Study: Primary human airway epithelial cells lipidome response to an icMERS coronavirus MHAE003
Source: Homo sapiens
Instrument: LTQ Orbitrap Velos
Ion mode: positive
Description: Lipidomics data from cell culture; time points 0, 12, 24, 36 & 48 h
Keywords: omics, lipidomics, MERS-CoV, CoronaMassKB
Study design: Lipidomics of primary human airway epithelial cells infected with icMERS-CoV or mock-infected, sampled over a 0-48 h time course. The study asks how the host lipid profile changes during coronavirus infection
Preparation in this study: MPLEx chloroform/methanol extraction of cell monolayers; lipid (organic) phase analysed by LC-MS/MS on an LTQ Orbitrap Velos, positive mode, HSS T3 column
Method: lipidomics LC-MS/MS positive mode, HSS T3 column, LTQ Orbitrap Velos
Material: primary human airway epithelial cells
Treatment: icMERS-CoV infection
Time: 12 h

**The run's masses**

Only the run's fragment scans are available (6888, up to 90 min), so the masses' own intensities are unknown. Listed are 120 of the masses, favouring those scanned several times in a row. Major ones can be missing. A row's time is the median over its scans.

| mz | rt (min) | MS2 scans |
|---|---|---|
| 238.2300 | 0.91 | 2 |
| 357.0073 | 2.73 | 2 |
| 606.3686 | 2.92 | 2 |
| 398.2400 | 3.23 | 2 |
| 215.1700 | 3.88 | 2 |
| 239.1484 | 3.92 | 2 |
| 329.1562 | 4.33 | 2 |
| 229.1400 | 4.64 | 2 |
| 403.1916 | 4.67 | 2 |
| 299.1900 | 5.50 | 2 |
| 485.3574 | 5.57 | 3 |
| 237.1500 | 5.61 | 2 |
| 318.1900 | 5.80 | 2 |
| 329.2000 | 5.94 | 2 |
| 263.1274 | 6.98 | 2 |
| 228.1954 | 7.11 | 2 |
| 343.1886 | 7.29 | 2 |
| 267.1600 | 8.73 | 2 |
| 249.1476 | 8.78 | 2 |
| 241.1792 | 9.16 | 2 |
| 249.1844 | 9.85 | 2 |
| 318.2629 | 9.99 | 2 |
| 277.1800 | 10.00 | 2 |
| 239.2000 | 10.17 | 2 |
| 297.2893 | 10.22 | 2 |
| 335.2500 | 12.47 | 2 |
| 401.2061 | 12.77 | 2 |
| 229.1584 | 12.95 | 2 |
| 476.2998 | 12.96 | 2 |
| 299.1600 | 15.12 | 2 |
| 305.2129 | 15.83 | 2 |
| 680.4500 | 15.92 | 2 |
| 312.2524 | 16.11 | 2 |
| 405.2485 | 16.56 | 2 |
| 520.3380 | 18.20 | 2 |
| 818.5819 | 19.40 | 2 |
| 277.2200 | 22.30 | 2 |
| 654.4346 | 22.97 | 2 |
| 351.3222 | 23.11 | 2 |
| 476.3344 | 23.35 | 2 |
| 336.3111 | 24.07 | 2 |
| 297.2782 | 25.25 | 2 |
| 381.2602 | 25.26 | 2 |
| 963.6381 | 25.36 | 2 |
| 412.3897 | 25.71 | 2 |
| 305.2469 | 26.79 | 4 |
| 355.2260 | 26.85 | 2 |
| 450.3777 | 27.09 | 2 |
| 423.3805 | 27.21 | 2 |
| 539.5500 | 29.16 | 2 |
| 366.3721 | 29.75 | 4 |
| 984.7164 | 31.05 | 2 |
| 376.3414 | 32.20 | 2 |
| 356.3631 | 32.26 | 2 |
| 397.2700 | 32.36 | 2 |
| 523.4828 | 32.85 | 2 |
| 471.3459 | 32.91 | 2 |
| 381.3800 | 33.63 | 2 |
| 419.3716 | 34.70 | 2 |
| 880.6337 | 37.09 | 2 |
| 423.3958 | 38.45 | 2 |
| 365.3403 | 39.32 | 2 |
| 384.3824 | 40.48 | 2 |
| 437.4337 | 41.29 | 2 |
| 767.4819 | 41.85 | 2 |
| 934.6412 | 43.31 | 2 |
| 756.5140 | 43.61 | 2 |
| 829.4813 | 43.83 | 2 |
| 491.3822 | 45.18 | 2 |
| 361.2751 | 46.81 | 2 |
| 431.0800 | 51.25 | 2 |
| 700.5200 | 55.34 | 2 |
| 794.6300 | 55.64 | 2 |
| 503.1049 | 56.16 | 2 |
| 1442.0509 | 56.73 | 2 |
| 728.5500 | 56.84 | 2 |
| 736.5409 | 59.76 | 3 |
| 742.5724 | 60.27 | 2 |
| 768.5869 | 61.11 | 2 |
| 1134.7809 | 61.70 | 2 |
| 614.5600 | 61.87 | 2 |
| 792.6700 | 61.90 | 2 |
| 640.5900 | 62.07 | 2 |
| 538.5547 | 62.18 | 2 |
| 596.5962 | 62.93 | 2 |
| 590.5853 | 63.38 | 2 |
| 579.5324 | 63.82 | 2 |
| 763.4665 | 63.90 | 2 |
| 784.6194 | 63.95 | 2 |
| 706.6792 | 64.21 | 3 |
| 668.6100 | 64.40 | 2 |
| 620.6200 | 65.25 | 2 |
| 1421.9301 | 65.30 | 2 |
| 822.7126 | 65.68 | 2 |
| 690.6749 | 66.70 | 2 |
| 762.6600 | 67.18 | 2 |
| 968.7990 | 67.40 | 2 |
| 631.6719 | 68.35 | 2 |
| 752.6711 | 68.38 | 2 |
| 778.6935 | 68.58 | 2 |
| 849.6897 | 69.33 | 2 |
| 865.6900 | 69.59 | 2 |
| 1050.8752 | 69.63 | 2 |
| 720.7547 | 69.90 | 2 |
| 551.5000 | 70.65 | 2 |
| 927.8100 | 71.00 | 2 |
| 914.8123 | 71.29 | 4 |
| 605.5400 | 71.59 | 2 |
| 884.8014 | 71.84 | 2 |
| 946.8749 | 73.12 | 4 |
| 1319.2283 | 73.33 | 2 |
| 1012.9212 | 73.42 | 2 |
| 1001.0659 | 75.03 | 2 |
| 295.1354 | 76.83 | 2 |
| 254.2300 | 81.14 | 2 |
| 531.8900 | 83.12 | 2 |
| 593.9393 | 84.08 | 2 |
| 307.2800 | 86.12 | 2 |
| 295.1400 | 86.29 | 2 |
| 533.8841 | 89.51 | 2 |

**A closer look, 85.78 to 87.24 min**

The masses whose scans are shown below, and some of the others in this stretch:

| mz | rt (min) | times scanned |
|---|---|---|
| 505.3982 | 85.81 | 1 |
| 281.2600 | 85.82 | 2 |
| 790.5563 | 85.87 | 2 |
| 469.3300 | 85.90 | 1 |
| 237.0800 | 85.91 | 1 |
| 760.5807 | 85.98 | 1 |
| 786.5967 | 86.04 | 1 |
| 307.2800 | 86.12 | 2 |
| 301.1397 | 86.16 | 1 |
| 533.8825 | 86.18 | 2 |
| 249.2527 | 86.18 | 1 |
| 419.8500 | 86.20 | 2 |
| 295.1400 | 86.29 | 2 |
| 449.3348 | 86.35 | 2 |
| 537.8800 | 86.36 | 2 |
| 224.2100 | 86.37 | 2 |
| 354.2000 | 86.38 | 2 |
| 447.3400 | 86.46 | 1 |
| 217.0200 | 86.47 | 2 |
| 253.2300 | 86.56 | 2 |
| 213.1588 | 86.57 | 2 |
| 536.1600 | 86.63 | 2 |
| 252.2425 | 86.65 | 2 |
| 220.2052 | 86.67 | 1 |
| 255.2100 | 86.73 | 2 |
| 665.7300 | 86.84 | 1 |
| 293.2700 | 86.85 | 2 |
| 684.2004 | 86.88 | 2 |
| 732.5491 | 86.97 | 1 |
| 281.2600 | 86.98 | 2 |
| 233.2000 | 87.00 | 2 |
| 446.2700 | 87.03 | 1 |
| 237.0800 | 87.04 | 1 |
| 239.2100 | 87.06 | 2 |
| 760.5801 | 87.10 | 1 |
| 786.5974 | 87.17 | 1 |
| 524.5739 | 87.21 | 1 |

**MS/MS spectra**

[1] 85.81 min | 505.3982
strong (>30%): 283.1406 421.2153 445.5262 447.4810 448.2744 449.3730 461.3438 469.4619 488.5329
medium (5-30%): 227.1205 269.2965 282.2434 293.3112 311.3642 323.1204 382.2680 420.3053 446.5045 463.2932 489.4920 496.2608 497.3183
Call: Best ion formula, uncertain: C30H53N2O4+. A better scan would help confirm this.

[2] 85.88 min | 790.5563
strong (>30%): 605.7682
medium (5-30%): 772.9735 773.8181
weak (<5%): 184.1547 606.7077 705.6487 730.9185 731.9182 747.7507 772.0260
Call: Ion formula C42H81NO10P+; adduct and structure open. A better scan would help confirm this. Some main peaks are unassigned, so the spectrum may be mixed.

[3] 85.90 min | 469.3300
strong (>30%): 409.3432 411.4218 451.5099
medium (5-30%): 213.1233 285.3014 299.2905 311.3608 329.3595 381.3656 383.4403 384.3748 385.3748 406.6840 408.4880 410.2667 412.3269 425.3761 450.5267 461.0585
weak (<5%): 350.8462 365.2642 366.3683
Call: Best ion formula, uncertain: C30H45O4+.

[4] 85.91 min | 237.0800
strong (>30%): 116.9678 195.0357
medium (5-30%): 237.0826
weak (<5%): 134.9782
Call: Likely inorganic or metal-containing ion.

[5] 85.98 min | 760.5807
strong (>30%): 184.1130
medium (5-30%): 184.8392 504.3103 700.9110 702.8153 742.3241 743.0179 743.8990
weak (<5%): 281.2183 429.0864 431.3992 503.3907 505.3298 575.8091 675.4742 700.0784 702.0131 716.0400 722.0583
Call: Best ion formula, uncertain: C42H83NO8P+.

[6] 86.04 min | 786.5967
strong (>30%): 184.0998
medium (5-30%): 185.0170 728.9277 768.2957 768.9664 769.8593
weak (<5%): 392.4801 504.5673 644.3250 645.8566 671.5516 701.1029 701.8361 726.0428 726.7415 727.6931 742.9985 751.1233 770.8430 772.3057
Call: Best ion formula, uncertain: C44H85NO8P+. A better scan would help confirm this.

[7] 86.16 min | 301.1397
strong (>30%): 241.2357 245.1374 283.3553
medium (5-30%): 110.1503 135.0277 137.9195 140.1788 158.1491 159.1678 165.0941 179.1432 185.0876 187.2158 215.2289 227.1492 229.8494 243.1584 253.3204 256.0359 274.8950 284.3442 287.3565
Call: Best ion formula, uncertain: C16H22NaO4+. Another ion of the same compound would help confirm this.

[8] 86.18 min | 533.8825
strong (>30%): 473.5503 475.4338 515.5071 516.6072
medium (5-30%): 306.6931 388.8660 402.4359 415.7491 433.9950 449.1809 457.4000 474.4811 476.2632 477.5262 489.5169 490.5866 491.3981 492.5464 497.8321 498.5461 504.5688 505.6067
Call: Likely inorganic or metal-containing ion. A better scan would help confirm this.

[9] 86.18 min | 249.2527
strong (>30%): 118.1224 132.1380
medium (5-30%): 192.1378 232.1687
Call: Fragments with one fitting formula: 132.1380 C7H18NO+, 118.1224 C6H16NO+.

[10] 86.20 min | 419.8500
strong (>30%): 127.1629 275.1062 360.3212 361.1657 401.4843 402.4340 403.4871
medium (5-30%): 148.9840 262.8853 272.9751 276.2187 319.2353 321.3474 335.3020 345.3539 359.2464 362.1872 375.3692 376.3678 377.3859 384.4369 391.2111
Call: Likely inorganic or metal-containing ion. A better scan would help confirm this.

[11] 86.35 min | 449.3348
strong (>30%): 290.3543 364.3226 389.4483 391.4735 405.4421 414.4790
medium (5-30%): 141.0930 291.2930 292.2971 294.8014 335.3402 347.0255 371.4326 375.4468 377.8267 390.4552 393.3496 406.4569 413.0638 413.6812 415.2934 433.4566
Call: Best ion formula, uncertain: C26H45N2O4+. A better scan would help confirm this. Some main peaks are unassigned, so the spectrum may be mixed.

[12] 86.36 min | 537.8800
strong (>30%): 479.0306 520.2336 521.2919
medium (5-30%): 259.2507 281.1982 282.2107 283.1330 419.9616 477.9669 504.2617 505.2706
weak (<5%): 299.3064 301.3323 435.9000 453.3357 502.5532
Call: Likely inorganic or metal-containing ion. A better scan would help confirm this.

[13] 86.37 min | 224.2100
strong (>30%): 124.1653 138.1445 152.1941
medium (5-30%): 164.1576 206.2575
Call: Ion formula C13H26N3+; adduct and structure open. A better scan would help confirm this. Some main peaks are unassigned, so the spectrum may be mixed.

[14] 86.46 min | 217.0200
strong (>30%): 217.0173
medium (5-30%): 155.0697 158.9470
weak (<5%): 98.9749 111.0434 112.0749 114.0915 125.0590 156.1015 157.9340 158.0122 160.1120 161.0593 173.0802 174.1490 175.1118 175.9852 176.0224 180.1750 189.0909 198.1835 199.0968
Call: Unknown.

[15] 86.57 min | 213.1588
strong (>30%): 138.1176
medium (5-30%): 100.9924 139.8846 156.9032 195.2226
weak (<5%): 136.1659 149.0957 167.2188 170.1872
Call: Best ion formula, uncertain: C11H21N2O2+. Some main peaks are unassigned, so the spectrum may be mixed.

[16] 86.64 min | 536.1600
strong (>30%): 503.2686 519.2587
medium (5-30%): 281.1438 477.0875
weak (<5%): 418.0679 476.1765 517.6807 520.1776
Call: Likely siloxane background ion. A better scan would help confirm this.

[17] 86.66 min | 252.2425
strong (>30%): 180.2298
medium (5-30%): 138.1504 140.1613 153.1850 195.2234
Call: Ion formula C15H30N3+; adduct and structure open. A better scan would help confirm this. Some main peaks are unassigned, so the spectrum may be mixed.

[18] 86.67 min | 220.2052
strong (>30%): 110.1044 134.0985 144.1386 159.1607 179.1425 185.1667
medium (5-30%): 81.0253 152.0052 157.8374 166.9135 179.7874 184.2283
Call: Best ion formula, uncertain: C15H26N+. A better scan would help confirm this. Some main peaks are unassigned, so the spectrum may be mixed.

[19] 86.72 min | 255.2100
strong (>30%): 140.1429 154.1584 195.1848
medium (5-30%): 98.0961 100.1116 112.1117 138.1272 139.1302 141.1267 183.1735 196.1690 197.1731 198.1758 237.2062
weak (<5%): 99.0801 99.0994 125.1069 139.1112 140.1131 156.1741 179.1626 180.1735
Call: No annotation.

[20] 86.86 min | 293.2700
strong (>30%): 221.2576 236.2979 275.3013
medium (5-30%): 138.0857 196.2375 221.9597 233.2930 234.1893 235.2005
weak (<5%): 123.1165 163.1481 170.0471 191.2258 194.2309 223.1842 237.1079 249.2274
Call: Ion formula C17H33N4+; adduct and structure open. A better scan would help confirm this. Some main peaks are unassigned, so the spectrum may be mixed.

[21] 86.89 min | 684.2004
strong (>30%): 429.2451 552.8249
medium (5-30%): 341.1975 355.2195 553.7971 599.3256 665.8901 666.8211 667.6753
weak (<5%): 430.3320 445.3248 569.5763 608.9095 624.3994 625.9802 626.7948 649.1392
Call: Likely siloxane background ion. A better scan would help confirm this.

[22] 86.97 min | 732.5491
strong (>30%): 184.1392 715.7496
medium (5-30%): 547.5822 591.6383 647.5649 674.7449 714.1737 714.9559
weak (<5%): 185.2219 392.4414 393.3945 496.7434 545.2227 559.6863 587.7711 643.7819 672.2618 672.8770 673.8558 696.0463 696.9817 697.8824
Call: Best ion formula, uncertain: C40H79NO8P+. A better scan would help confirm this.

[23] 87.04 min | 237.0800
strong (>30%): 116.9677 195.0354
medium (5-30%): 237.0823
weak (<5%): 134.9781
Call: Likely inorganic or metal-containing ion.

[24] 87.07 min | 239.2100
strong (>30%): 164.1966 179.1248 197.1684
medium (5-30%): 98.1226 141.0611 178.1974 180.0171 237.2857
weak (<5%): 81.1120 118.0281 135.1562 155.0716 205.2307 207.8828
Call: Ion formula C14H27N2O+; adduct and structure open. A better scan would help confirm this. Some main peaks are unassigned, so the spectrum may be mixed.

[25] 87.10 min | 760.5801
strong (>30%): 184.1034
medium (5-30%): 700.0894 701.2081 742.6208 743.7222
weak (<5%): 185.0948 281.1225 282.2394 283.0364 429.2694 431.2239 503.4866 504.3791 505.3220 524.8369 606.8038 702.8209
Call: Ion formula C42H83NO8P+; adduct and structure open. A better scan would help confirm this. Some main peaks are unassigned, so the spectrum may be mixed.

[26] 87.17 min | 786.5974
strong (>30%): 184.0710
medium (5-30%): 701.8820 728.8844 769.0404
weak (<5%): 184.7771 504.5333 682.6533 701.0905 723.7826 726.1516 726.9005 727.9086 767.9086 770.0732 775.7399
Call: Best ion formula, uncertain: C44H85NO8P+.

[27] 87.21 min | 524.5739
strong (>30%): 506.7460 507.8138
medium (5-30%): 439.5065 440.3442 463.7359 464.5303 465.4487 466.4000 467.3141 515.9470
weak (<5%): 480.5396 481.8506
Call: Best ion formula, uncertain: C35H74NO+. A better scan would help confirm this.

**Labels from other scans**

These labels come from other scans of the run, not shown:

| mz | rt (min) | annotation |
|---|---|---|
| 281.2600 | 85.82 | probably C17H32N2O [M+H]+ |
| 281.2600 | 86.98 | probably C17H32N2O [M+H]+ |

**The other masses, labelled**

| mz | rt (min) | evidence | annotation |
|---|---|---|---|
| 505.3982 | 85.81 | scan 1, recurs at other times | tentatively C30H53N2O4+ (perhaps background, or a peak's tail) |
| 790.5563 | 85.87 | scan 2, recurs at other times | probably C42H81NO10P+ (the spectrum may be mixed) (perhaps background, or a peak's tail) |
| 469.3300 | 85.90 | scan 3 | tentatively C30H45O4+ |
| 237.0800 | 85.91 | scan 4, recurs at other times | probably an inorganic or metal-containing ion (perhaps background, or a peak's tail) |
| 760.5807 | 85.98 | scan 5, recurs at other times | tentatively C42H83NO8P+ (perhaps background, or a peak's tail) |
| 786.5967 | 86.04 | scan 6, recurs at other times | tentatively C44H85NO8P+ (perhaps background, or a peak's tail) |
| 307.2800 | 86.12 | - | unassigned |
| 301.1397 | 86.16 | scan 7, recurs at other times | tentatively C16H22NaO4+ (perhaps background, or a peak's tail) |
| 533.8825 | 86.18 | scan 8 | probably an inorganic or metal-containing ion |
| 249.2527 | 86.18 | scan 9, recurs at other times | unassigned (perhaps background, or a peak's tail) |
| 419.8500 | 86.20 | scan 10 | probably an inorganic or metal-containing ion |
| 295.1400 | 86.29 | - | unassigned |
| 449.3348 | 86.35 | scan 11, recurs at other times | tentatively C26H45N2O4+ (the spectrum may be mixed) (perhaps background, or a peak's tail) |
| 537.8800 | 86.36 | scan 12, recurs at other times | probably an inorganic or metal-containing ion (perhaps background, or a peak's tail) |
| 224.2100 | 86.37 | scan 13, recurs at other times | probably C13H26N3+ (the spectrum may be mixed) (perhaps background, or a peak's tail) |
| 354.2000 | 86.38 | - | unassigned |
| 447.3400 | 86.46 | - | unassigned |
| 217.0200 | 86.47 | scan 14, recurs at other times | unassigned (perhaps background, or a peak's tail) |
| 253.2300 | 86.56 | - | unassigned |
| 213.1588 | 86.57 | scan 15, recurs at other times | tentatively C11H21N2O2+ (the spectrum may be mixed) (perhaps background, or a peak's tail) |
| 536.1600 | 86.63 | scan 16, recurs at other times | probably a siloxane background ion (perhaps background, or a peak's tail) |
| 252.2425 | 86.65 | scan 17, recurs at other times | probably C15H30N3+ (the spectrum may be mixed) (perhaps background, or a peak's tail) |
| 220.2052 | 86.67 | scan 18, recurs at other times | tentatively C15H26N+ (the spectrum may be mixed) (perhaps background, or a peak's tail) |
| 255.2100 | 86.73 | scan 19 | unassigned |
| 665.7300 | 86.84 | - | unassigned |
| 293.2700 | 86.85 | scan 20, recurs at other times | probably C17H33N4+ (the spectrum may be mixed) (perhaps background, or a peak's tail) |
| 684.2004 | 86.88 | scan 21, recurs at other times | probably a siloxane background ion (perhaps background, or a peak's tail) |
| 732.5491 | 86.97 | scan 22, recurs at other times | tentatively C40H79NO8P+ (perhaps background, or a peak's tail) |
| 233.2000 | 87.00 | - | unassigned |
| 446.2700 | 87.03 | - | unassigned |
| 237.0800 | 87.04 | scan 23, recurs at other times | probably an inorganic or metal-containing ion (perhaps background, or a peak's tail) |
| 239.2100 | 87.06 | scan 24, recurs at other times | probably C14H27N2O+ (the spectrum may be mixed) (perhaps background, or a peak's tail) |
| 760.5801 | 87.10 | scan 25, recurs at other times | probably C42H83NO8P+ (the spectrum may be mixed) (perhaps background, or a peak's tail) |
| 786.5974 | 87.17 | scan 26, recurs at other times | tentatively C44H85NO8P+ (perhaps background, or a peak's tail) |
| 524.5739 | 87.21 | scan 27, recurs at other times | tentatively C35H74NO+ (perhaps background, or a peak's tail) |